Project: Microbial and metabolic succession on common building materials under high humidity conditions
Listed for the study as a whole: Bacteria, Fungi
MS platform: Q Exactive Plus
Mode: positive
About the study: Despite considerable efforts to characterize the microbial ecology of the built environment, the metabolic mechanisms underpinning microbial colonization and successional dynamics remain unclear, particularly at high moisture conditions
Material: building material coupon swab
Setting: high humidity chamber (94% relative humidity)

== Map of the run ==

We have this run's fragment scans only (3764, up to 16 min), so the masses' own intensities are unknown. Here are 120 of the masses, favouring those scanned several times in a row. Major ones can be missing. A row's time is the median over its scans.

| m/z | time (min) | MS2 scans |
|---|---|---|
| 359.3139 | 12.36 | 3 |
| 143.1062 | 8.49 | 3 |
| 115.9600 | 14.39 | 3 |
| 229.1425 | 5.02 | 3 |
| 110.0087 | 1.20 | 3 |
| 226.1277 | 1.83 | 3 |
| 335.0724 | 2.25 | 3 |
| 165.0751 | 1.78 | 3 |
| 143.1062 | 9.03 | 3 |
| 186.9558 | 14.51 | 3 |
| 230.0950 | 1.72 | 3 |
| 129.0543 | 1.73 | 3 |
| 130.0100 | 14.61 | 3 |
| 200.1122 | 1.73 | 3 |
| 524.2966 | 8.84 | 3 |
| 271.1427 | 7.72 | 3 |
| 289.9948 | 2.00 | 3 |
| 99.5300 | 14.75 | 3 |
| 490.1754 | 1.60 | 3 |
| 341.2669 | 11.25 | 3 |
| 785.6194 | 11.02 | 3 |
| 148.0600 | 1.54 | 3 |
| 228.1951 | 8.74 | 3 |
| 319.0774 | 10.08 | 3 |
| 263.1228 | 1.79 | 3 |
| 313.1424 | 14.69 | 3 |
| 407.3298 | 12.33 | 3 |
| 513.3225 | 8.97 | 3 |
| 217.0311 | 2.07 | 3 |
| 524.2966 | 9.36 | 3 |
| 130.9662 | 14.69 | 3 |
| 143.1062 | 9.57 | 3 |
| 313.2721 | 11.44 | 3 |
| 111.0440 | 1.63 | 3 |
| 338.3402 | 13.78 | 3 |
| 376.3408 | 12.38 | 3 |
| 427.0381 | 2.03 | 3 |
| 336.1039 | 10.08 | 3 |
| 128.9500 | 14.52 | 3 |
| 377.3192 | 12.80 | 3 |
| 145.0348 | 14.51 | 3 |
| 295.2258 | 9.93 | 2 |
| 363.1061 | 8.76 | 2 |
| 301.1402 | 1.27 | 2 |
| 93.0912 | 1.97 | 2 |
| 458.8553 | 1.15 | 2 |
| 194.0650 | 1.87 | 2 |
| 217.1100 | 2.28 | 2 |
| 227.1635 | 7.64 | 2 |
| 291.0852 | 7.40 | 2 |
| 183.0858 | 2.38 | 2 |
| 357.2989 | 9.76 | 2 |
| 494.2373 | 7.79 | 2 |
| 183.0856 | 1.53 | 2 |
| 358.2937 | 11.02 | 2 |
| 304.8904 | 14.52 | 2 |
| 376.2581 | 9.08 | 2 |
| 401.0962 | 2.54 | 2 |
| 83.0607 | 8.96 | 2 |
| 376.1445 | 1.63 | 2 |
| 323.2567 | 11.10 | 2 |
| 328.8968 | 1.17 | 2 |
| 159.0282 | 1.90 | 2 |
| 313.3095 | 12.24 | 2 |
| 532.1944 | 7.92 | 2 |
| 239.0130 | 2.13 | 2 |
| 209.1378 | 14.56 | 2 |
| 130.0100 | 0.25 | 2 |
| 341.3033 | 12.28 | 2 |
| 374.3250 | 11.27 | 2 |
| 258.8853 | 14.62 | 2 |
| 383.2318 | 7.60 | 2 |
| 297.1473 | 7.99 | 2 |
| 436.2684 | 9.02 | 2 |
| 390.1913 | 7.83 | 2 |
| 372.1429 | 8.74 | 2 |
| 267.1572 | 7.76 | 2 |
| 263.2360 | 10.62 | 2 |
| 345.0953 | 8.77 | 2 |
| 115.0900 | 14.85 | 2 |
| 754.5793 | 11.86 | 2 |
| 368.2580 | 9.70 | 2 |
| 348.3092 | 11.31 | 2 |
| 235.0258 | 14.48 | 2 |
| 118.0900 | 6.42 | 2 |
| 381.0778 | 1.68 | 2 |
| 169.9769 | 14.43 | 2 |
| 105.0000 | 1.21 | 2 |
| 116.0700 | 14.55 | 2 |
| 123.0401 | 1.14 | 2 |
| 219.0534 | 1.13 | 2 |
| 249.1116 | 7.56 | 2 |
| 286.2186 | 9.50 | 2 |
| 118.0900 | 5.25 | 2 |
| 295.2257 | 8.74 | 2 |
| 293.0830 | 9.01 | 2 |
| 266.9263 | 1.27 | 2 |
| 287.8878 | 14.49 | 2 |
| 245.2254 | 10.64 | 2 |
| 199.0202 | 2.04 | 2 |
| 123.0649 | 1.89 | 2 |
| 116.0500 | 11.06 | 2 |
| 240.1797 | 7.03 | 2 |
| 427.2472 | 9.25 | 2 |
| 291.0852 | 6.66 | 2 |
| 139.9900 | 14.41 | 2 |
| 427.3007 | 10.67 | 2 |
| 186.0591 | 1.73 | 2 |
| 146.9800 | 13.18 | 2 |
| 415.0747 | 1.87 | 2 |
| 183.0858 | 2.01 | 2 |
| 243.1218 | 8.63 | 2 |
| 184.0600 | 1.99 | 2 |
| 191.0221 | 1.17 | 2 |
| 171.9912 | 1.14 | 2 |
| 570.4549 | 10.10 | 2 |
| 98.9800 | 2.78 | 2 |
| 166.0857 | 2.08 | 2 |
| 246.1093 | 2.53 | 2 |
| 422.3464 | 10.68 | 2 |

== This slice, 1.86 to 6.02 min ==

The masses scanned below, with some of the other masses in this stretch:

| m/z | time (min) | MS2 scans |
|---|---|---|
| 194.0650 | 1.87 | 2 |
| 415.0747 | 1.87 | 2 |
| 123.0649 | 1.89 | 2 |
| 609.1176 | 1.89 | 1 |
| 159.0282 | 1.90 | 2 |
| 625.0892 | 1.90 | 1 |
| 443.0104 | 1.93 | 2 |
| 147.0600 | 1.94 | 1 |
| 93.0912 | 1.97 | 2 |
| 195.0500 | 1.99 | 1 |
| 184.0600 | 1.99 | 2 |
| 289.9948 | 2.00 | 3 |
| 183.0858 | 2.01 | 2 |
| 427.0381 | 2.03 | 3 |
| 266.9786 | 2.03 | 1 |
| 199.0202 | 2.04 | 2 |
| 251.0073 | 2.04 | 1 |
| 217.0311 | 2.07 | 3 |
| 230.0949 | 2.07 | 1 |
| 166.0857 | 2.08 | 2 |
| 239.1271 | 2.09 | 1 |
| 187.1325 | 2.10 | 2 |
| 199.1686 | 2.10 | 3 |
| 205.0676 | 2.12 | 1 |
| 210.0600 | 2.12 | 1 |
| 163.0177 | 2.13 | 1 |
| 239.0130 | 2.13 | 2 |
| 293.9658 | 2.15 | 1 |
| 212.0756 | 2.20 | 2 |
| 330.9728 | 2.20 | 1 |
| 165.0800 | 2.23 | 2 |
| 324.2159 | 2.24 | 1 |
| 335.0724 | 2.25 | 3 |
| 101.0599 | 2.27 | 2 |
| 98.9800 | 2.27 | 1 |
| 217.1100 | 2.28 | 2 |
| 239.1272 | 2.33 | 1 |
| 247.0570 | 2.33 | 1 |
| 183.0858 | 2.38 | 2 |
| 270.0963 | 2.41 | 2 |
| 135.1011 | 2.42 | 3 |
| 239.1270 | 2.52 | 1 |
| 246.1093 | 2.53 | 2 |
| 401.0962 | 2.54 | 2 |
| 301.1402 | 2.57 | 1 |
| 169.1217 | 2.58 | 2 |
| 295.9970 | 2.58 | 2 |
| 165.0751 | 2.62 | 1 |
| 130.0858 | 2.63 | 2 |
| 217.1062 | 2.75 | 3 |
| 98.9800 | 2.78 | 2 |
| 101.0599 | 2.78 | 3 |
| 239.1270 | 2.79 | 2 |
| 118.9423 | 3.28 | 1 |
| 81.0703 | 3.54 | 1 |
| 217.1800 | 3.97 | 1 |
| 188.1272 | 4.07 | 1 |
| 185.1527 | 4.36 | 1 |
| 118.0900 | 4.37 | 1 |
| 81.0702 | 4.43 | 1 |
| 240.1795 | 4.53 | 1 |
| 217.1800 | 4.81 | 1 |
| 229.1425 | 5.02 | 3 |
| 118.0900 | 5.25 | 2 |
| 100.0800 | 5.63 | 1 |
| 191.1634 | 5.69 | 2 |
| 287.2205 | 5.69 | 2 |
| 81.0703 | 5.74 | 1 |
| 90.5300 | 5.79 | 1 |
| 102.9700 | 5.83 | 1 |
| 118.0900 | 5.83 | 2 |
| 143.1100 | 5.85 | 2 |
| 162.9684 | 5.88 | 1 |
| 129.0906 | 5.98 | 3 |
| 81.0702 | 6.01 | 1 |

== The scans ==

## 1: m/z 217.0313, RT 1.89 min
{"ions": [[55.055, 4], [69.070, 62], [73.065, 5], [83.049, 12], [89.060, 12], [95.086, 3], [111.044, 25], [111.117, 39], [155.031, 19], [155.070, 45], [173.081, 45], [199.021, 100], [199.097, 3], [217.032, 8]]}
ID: Likely formula C6H10O7 ([M+Na]+, ion C6H10NaO7+). Estimated probability 0.99.
Structure candidates for C6H10O7 [M+Na]+, most likely first: 2,3,4,5-tetrahydroxy-6-oxohexanoic acid, O=CC(O)C(O)C(O)C(O)C(=O)O: 27%; Glucuronic acid, O=C(O)C1OC(O)C(O)C(O)C1O: 9%; 2,3,4-trihydroxy-5-(hydroxymethyl)oxolane-2-carboxylic acid, O=C(O)C1(O)OC(CO)C(O)C1O: 6%; beta-fructuronic acid, O=C(O)C1OC(O)(CO)C(O)C1O: 4%; not listed: 54%
Peaks: 89.060 C4H9O2+; 155.031 C5H8NaO4+ (loss of CH2O3); 199.021 C6H8NaO6+ (loss of H2O); 217.032 precursor

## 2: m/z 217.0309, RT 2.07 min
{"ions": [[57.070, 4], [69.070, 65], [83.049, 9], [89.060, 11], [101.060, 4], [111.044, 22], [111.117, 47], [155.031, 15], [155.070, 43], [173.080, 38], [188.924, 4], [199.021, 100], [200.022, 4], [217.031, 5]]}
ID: Likely formula C6H10O7 ([M+Na]+, ion C6H10NaO7+). Estimated probability 0.99.
Structure candidates for C6H10O7 [M+Na]+, most likely first: 2,3,4,5-tetrahydroxy-6-oxohexanoic acid, O=CC(O)C(O)C(O)C(O)C(=O)O: 27%; Glucuronic acid, O=C(O)C1OC(O)C(O)C(O)C1O: 9%; 2,3,4-trihydroxy-5-(hydroxymethyl)oxolane-2-carboxylic acid, O=C(O)C1(O)OC(CO)C(O)C1O: 6%; beta-fructuronic acid, O=C(O)C1OC(O)(CO)C(O)C1O: 4%; not listed: 54%
Peaks: 89.060 C4H9O2+; 155.031 C5H8NaO4+ (loss of CH2O3); 199.021 C6H8NaO6+ (loss of H2O)

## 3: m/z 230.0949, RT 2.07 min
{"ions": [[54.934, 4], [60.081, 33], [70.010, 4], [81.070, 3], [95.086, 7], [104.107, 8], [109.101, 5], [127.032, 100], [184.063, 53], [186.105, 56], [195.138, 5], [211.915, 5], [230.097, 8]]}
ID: Ion formula C9H16N3O2S+; adduct and structure open. Estimated probability 1.00.
Peaks: 60.081 C3H10N+; 95.086 C7H11+; 104.107 C5H14NO+; 109.101 C8H13+; 127.032 C5H7N2S+; 186.105 C8H16N3S+ (loss of CO2); 230.097 precursor

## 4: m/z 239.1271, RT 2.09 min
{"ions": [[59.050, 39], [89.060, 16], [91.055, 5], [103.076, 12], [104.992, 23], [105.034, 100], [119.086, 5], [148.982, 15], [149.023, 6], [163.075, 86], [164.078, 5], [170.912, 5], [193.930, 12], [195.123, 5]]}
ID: Likely formula C13H18O4 ([M+H]+, ion C13H19O4+). Estimated probability 0.97.
Structure candidates for C13H18O4 [M+H]+, most likely first: 2-[2-(2-methoxyethoxy)ethoxy]-1-phenylethanone, COCCOCCOCC(=O)c1ccccc1: 14%; 1-(2-hydroxypropoxy)propan-2-yl benzoate, CC(O)COCC(C)OC(=O)c1ccccc1: 9%; not listed: 77%
Peaks: 59.050 C3H7O+; 89.060 C4H9O2+; 91.055 C7H7+; 103.076 C5H11O2+; 105.034 C7H5O+; 119.086 C9H11+; 163.075 C10H11O2+ (loss of C3H8O2)

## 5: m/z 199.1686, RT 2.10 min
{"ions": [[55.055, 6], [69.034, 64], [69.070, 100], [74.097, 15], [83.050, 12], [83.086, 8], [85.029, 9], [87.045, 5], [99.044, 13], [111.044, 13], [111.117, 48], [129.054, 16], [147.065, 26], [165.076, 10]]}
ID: Ion formula C12H23O2+; adduct and structure open. Estimated probability 0.91.
Peaks: 55.055 C4H7+; 69.034 C4H5O+; 69.070 C5H9+; 83.050 C5H7O+; 83.086 C6H11+; 85.029 C4H5O2+; 87.045 C4H7O2+; 99.044 C5H7O2+; 111.117 C8H15+ (loss of C4H8O2)

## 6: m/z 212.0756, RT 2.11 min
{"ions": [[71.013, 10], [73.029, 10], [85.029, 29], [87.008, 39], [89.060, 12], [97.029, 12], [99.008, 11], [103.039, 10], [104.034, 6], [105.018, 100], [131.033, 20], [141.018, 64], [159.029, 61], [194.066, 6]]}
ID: Ion formula C6H14NO7+; adduct and structure open. Possibly formed in the source. Estimated probability 1.00.
Peaks: 71.013 C3H3O2+; 73.029 C3H5O2+; 85.029 C4H5O2+; 87.008 C3H3O3+; 89.060 C4H9O2+; 97.029 C5H5O2+; 99.008 C4H3O3+; 103.039 C4H7O3+; 105.018 C3H5O4+; 131.033 C5H7O4+; 141.018 C6H5O4+; 159.029 C6H7O5+ (loss of 2 H2O + NH3); 194.066 C6H12NO6+ (loss of H2O)

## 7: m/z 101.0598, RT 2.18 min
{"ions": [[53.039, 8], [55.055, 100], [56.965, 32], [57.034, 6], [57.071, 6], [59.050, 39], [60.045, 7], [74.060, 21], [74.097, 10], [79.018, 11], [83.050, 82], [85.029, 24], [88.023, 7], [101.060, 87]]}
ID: Ion formula C5H9O2+; adduct and structure open. Possibly formed in the source. Estimated probability 1.00.
Peaks: 53.039 C4H5+ (loss of CH4O2); 55.055 C4H7+ (loss of CH2O2); 57.034 C3H5O+ (loss of C2H4O); 57.071 C4H9+ (loss of CO2); 59.050 C3H7O+ (loss of C2H2O); 83.050 C5H7O+ (loss of H2O); 85.029 C4H5O2+ (loss of CH4); 101.060 precursor

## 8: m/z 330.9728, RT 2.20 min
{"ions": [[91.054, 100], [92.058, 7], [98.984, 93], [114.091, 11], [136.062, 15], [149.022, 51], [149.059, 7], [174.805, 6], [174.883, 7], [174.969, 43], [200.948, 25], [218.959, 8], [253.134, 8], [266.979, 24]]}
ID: By mass alone: 114.091 C6H12NO+, 91.054 C7H7+.

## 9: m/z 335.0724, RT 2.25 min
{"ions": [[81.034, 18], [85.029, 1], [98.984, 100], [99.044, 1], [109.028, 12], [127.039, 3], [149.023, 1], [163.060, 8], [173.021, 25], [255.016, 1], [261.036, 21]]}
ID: Likely formula C9H19O11P ([M+H]+, ion C9H20O11P+). Estimated probability 1.00. Likely class: Glycerophospholipids.
Structure candidates for C9H19O11P [M+H]+, most likely first: Glycerylphosphoinositol, O=P(O)(OCC(O)CO)OC1C(O)C(O)C(O)C(O)C1O: 39%; O=P(O)(OCC(O)CO)OC1OC(CO)C(O)C(O)C1O: 4%; O=P(O)(OC(CO)CO)OC1C(O)C(O)C(O)C(O)C1O (in silico): 3%; not listed: 54%
Peaks: 81.034 C5H5O+; 98.984 H4O4P+; 109.028 C6H5O2+; 163.060 C6H11O5+; 173.021 C3H10O6P+; 261.036 C6H14O9P+ (loss of C3H6O2)

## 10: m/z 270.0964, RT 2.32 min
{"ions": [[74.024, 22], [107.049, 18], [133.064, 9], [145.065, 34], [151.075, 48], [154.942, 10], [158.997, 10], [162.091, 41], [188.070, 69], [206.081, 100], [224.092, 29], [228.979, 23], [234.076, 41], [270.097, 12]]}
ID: Likely formula C12H15NO6 ([M+H]+, ion C12H16NO6+). Estimated probability 0.95.
Structure candidates for C12H15NO6 [M+H]+, most likely first: NC(CC(O)(Cc1ccc(O)cc1)C(=O)O)C(=O)O: 19%; not listed: 81%
Peaks: 74.024 C2H4NO2+; 107.049 C7H7O+; 133.064 C9H9O+; 145.065 C10H9O+; 151.075 C9H11O2+; 162.091 C10H12NO+; 188.070 C11H10NO2+; 206.081 C11H12NO3+ (loss of CH2O2 + H2O); 224.092 C11H14NO4+ (loss of CH2O2); 234.076 C12H12NO4+ (loss of 2 H2O); 270.097 precursor

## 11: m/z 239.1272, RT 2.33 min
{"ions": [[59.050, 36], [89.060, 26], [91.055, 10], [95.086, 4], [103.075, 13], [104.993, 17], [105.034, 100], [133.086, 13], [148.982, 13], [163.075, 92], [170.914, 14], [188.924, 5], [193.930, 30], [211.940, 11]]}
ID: Likely formula C13H18O4 ([M+H]+, ion C13H19O4+). Estimated probability 0.95.
Structure candidates for C13H18O4 [M+H]+, most likely first: 2-[2-(2-methoxyethoxy)ethoxy]-1-phenylethanone, COCCOCCOCC(=O)c1ccccc1: 14%; 1-(2-hydroxypropoxy)propan-2-yl benzoate, CC(O)COCC(C)OC(=O)c1ccccc1: 9%; not listed: 77%
Peaks: 59.050 C3H7O+; 89.060 C4H9O2+; 91.055 C7H7+; 95.086 C7H11+; 103.075 C5H11O2+; 105.034 C7H5O+; 133.086 C6H13O3+; 163.075 C10H11O2+ (loss of C3H8O2)

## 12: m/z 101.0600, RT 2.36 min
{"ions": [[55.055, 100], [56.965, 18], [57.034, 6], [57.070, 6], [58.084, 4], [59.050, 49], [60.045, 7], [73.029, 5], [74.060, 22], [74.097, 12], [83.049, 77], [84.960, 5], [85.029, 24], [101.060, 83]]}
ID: Ion formula C5H9O2+; adduct and structure open. Possibly formed in the source. Estimated probability 1.00.
Peaks: 55.055 C4H7+ (loss of CH2O2); 57.034 C3H5O+ (loss of C2H4O); 57.070 C4H9+ (loss of CO2); 59.050 C3H7O+ (loss of C2H2O); 73.029 C3H5O2+ (loss of C2H4); 83.049 C5H7O+ (loss of H2O); 85.029 C4H5O2+ (loss of CH4); 101.060 precursor

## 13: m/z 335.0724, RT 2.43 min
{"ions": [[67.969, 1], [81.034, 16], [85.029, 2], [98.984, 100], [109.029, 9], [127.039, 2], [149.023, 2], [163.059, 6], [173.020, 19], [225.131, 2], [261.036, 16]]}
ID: Likely formula C9H19O11P ([M+H]+, ion C9H20O11P+). Estimated probability 1.00.
Structure candidates for C9H19O11P [M+H]+, most likely first: Glycerylphosphoinositol, O=P(O)(OCC(O)CO)OC1C(O)C(O)C(O)C(O)C1O: 39%; O=P(O)(OCC(O)CO)OC1OC(CO)C(O)C(O)C1O: 4%; O=P(O)(OC(CO)CO)OC1C(O)C(O)C(O)C(O)C1O (in silico): 3%; not listed: 54%
Peaks: 81.034 C5H5O+; 98.984 H4O4P+; 109.029 C6H5O2+; 163.059 C6H11O5+; 173.020 C3H10O6P+; 261.036 C6H14O9P+ (loss of C3H6O2)

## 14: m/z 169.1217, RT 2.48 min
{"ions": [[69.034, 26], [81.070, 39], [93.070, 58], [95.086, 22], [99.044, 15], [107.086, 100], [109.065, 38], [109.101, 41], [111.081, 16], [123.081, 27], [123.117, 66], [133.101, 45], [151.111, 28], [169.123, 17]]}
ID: Likely formula C10H16O2 ([M+H]+, ion C10H17O2+). Estimated probability 0.92.
Peaks: 69.034 C4H5O+; 81.070 C6H9+ (loss of C4H8O2); 93.070 C7H9+ (loss of C3H8O2); 95.086 C7H11+ (loss of C3H6O2); 99.044 C5H7O2+ (loss of C5H10); 107.086 C8H11+ (loss of C2H6O2); 109.065 C7H9O+ (loss of C3H8O); 109.101 C8H13+ (loss of C2H4O2); 111.081 C7H11O+ (loss of C3H6O); 123.081 C8H11O+ (loss of C2H6O); 123.117 C9H15+ (loss of CH2O2); 133.101 C10H13+ (loss of 2 H2O); 151.111 C10H15O+ (loss of H2O); 169.123 precursor

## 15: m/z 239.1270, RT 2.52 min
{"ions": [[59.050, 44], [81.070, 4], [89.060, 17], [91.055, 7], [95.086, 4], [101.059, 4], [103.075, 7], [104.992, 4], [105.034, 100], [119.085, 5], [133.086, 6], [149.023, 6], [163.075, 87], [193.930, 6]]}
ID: Likely formula C13H18O4 ([M+H]+, ion C13H19O4+). Estimated probability 0.97.
Structure candidates for C13H18O4 [M+H]+, most likely first: 2-[2-(2-methoxyethoxy)ethoxy]-1-phenylethanone, COCCOCCOCC(=O)c1ccccc1: 14%; 1-(2-hydroxypropoxy)propan-2-yl benzoate, CC(O)COCC(C)OC(=O)c1ccccc1: 9%; not listed: 77%
Peaks: 59.050 C3H7O+; 81.070 C6H9+; 89.060 C4H9O2+; 91.055 C7H7+; 95.086 C7H11+; 103.075 C5H11O2+; 105.034 C7H5O+; 119.085 C9H11+; 133.086 C6H13O3+; 163.075 C10H11O2+ (loss of C3H8O2)

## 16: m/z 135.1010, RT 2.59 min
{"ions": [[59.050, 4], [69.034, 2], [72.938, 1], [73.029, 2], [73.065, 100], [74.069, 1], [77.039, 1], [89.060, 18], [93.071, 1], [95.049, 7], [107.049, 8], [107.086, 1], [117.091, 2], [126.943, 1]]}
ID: Ion formula C6H15O3+; adduct and structure open. Estimated probability 1.00.
Peaks: 59.050 C3H7O+ (loss of C3H8O2); 73.065 C4H9O+ (loss of C2H6O2); 89.060 C4H9O2+ (loss of C2H6O)

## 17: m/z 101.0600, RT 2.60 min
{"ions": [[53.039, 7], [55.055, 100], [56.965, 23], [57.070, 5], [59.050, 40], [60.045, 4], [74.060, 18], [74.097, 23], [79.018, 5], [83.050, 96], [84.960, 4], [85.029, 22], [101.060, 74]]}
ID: Ion formula C5H9O2+; adduct and structure open. Estimated probability 1.00.
Peaks: 53.039 C4H5+ (loss of CH4O2); 55.055 C4H7+ (loss of CH2O2); 57.070 C4H9+ (loss of CO2); 59.050 C3H7O+ (loss of C2H2O); 83.050 C5H7O+ (loss of H2O); 85.029 C4H5O2+ (loss of CH4); 101.060 precursor

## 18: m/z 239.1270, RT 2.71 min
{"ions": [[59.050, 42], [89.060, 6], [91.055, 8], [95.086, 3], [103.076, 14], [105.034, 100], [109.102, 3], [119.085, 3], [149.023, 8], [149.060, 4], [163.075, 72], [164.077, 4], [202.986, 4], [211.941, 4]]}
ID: Likely formula C13H18O4 ([M+H]+, ion C13H19O4+). Estimated probability 0.99.
Structure candidates for C13H18O4 [M+H]+, most likely first: 2-[2-(2-methoxyethoxy)ethoxy]-1-phenylethanone, COCCOCCOCC(=O)c1ccccc1: 14%; 1-(2-hydroxypropoxy)propan-2-yl benzoate, CC(O)COCC(C)OC(=O)c1ccccc1: 9%; not listed: 77%
Peaks: 59.050 C3H7O+; 89.060 C4H9O2+; 91.055 C7H7+; 103.076 C5H11O2+; 105.034 C7H5O+; 149.060 C9H9O2+ (loss of C4H10O2); 163.075 C10H11O2+ (loss of C3H8O2)

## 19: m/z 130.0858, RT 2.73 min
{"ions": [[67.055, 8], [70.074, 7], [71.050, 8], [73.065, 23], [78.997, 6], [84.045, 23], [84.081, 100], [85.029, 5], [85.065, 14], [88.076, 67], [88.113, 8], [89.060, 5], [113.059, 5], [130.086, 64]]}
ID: Likely formula C6H11NO2 ([M+H]+, ion C6H12NO2+). Estimated probability 0.81.
Structure candidates for C6H11NO2 [M+H]+, most likely first: 2-iminohexanoic acid, CCCCC(=N)C(=O)O: 6%; vigabatrin, C=CC(N)CCC(=O)O: 6%; 2-imino-3-methylpentanoic acid, CCC(C)C(=N)C(=O)O: 5%; not listed: 83%
Peaks: 67.055 C5H7+ (loss of CH5NO2); 71.050 C4H7O+ (loss of C2H5NO); 73.065 C4H9O+ (loss of C2H3NO); 84.045 C4H6NO+ (loss of C2H6O); 84.081 C5H10N+ (loss of CH2O2); 85.029 C4H5O2+ (loss of C2H7N); 85.065 C5H9O+ (loss of CH3NO); 88.076 C4H10NO+ (loss of C2H2O); 89.060 C4H9O2+ (loss of C2H3N); 113.059 C6H9O2+ (loss of NH3); 130.086 precursor

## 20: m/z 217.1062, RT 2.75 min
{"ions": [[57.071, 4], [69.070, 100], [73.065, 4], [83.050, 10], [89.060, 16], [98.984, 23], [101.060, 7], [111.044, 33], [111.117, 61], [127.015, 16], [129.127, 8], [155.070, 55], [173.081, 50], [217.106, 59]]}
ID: Likely formula C10H16O5 ([M+H]+, ion C10H17O5+). Estimated probability 0.86.
Peaks: 69.070 C5H9+; 73.065 C4H9O+; 83.050 C5H7O+; 89.060 C4H9O2+; 101.060 C5H9O2+; 111.044 C6H7O2+; 111.117 C8H15+; 129.127 C8H17O+ (loss of C2O4); 155.070 C8H11O3+ (loss of C2H6O2); 173.081 C8H13O4+ (loss of C2H4O); 217.106 precursor

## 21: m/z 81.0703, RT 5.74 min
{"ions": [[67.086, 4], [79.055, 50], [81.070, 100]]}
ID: Ion formula C6H9+; adduct and structure open.

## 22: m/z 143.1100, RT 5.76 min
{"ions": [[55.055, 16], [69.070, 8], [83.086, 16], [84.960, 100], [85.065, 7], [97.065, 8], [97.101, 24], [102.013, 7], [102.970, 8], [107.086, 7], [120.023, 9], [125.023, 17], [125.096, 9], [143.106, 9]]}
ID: Unknown.

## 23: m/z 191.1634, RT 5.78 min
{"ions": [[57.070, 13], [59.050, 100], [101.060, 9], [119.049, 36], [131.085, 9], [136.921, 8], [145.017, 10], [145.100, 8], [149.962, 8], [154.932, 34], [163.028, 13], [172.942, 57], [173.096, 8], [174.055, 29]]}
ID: Tentative composition C10H23O3+. Much of the strong signal is not assigned to this ion.

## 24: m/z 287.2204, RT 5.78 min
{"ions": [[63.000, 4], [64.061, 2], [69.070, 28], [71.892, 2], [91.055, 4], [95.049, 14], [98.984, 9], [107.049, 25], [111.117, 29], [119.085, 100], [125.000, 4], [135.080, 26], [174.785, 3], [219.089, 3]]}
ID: Likely 2,2,4-Trimethyl-1,3-pentadienol diisobutyrate, CC(C)C(=O)OCC(C)(C)C(OC(=O)C(C)C)C(C)C (C16H30O4, [M+H]+). Estimated probability 0.81.
Structure candidates for C16H30O4 [M+H]+, most likely first: 2,2,4-Trimethyl-1,3-pentadienol diisobutyrate, CC(C)C(=O)OCC(C)(C)C(OC(=O)C(C)C)C(C)C: 81%; not listed: 19%
Peaks: 69.070 C5H9+; 91.055 C7H7+; 95.049 C6H7O+; 107.049 C7H7O+; 111.117 C8H15+; 119.085 C9H11+; 135.080 C9H11O+

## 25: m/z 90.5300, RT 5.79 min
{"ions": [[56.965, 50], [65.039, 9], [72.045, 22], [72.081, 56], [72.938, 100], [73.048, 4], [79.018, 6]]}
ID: Unassigned.

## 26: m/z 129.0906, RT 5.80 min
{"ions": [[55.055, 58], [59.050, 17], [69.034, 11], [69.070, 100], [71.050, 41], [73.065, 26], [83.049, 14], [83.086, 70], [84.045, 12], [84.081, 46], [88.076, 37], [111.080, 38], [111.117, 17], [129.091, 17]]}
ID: Losses from the precursor: H2O to 111.080, CH2O2 to 83.086, C2H6O to 83.049, C2H4O2 to 69.070. By mass alone: 111.080 C7H11O+, 88.076 C4H10NO+, 84.081 C5H10N+, 84.045 C4H6NO+, 83.086 C6H11+, 83.049 C5H7O+, 73.065 C4H9O+, 71.050 C4H7O+, 69.070 C5H9+, 69.034 C4H5O+, 59.050 C3H7O+, 55.055 C4H7+.

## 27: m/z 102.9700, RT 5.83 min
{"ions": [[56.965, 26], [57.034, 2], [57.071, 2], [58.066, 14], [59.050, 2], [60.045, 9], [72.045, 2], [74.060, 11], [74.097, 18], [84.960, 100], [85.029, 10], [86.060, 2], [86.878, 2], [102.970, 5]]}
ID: Losses from the precursor: H2O to 84.960, CH2O2 to 56.965.

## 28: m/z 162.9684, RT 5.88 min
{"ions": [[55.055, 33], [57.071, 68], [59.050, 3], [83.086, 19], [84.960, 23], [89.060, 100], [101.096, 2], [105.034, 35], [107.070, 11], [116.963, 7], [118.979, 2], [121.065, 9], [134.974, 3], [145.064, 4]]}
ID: Not annotated.

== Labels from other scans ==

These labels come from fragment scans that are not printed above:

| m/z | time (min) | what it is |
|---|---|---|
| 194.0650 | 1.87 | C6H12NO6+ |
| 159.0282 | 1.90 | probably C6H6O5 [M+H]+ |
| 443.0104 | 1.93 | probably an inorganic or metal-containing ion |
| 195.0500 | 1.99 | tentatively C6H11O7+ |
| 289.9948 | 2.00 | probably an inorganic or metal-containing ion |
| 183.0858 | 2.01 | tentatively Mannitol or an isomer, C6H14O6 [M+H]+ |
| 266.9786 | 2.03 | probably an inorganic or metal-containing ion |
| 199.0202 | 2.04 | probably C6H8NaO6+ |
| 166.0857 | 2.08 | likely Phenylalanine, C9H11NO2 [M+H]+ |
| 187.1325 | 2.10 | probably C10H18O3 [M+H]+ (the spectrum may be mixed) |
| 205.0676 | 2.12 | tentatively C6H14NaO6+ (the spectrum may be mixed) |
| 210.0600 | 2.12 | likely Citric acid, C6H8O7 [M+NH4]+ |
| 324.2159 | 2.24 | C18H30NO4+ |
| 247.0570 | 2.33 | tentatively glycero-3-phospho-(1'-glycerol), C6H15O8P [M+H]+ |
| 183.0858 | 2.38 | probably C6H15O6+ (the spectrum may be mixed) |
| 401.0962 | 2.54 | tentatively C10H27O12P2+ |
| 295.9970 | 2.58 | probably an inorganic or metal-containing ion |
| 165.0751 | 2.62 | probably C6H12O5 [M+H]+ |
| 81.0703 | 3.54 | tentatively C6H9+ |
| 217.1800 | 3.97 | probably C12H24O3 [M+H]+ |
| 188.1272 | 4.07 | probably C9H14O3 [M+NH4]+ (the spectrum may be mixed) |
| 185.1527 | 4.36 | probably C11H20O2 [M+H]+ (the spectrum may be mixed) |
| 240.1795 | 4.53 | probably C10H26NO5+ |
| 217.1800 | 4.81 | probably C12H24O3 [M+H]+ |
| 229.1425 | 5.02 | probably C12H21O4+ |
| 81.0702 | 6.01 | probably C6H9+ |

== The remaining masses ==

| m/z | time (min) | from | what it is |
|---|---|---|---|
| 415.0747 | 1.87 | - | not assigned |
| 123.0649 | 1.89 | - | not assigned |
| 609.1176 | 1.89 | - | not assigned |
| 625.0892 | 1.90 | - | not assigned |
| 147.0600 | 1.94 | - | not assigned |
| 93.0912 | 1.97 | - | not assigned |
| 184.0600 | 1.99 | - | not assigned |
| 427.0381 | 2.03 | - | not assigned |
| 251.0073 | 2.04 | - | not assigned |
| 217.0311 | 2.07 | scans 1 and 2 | probably C6H10O7 [M+Na]+ |
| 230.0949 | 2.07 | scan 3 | C9H16N3O2S+ |
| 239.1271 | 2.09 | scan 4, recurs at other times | probably C13H18O4 [M+H]+ (perhaps background, or a peak's tail) |
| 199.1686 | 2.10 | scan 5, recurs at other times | C12H23O2+ (perhaps background, or a peak's tail) |
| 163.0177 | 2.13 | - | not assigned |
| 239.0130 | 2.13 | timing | probably [M+2Na-H]+ of the molecule that gives 217.0311 (C6H10O7) |
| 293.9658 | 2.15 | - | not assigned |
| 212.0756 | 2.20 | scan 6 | C6H14NO7+ |
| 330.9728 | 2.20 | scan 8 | not assigned |
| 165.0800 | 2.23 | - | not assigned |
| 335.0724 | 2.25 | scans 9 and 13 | probably C9H19O11P [M+H]+ |
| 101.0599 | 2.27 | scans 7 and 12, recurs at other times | C5H9O2+ (perhaps background, or a peak's tail) |
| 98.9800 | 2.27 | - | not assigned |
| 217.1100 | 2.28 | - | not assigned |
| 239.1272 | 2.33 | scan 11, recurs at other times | probably C13H18O4 [M+H]+ (perhaps background, or a peak's tail) |
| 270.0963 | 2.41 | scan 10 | probably C12H15NO6 [M+H]+ |
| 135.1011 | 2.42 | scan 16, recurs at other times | C6H15O3+ (perhaps background, or a peak's tail) |
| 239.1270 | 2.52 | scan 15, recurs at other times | probably C13H18O4 [M+H]+ (perhaps background, or a peak's tail) |
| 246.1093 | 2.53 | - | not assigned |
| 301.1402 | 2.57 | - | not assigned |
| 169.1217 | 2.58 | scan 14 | probably C10H16O2 [M+H]+ |
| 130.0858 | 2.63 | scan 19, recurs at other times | probably C6H11NO2 [M+H]+ (perhaps background, or a peak's tail) |
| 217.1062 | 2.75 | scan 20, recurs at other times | probably C10H16O5 [M+H]+ (perhaps background, or a peak's tail) |
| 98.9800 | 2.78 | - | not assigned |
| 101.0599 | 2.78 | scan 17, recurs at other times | C5H9O2+ (perhaps background, or a peak's tail) |
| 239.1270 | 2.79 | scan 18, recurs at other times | probably C13H18O4 [M+H]+ (perhaps background, or a peak's tail) |
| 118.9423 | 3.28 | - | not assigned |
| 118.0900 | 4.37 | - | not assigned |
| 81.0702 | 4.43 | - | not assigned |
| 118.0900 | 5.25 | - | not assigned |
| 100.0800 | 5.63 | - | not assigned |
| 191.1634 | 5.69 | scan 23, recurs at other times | tentatively C10H23O3+ (the spectrum may be mixed) (perhaps background, or a peak's tail) |
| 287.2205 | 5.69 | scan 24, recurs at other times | likely 2,2,4-Trimethyl-1,3-pentadienol diisobutyrate, C16H30O4 [M+H]+, usually a lab contaminant (perhaps background, or a peak's tail) |
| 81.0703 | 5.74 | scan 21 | probably C6H9+ |
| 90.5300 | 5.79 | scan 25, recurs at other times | not assigned (perhaps background, or a peak's tail) |
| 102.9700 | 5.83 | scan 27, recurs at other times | not assigned (perhaps background, or a peak's tail) |
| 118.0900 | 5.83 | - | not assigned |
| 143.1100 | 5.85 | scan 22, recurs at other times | not assigned (perhaps background, or a peak's tail) |
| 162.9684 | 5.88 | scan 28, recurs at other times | not assigned (perhaps background, or a peak's tail) |
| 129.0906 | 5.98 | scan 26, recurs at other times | not assigned (perhaps background, or a peak's tail) |

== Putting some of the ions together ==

- At 2.07 min, 2 masses probably come from one molecule, C6H10O7: 217.0311 [M+Na]+ and 239.0130 [M+2Na-H]+.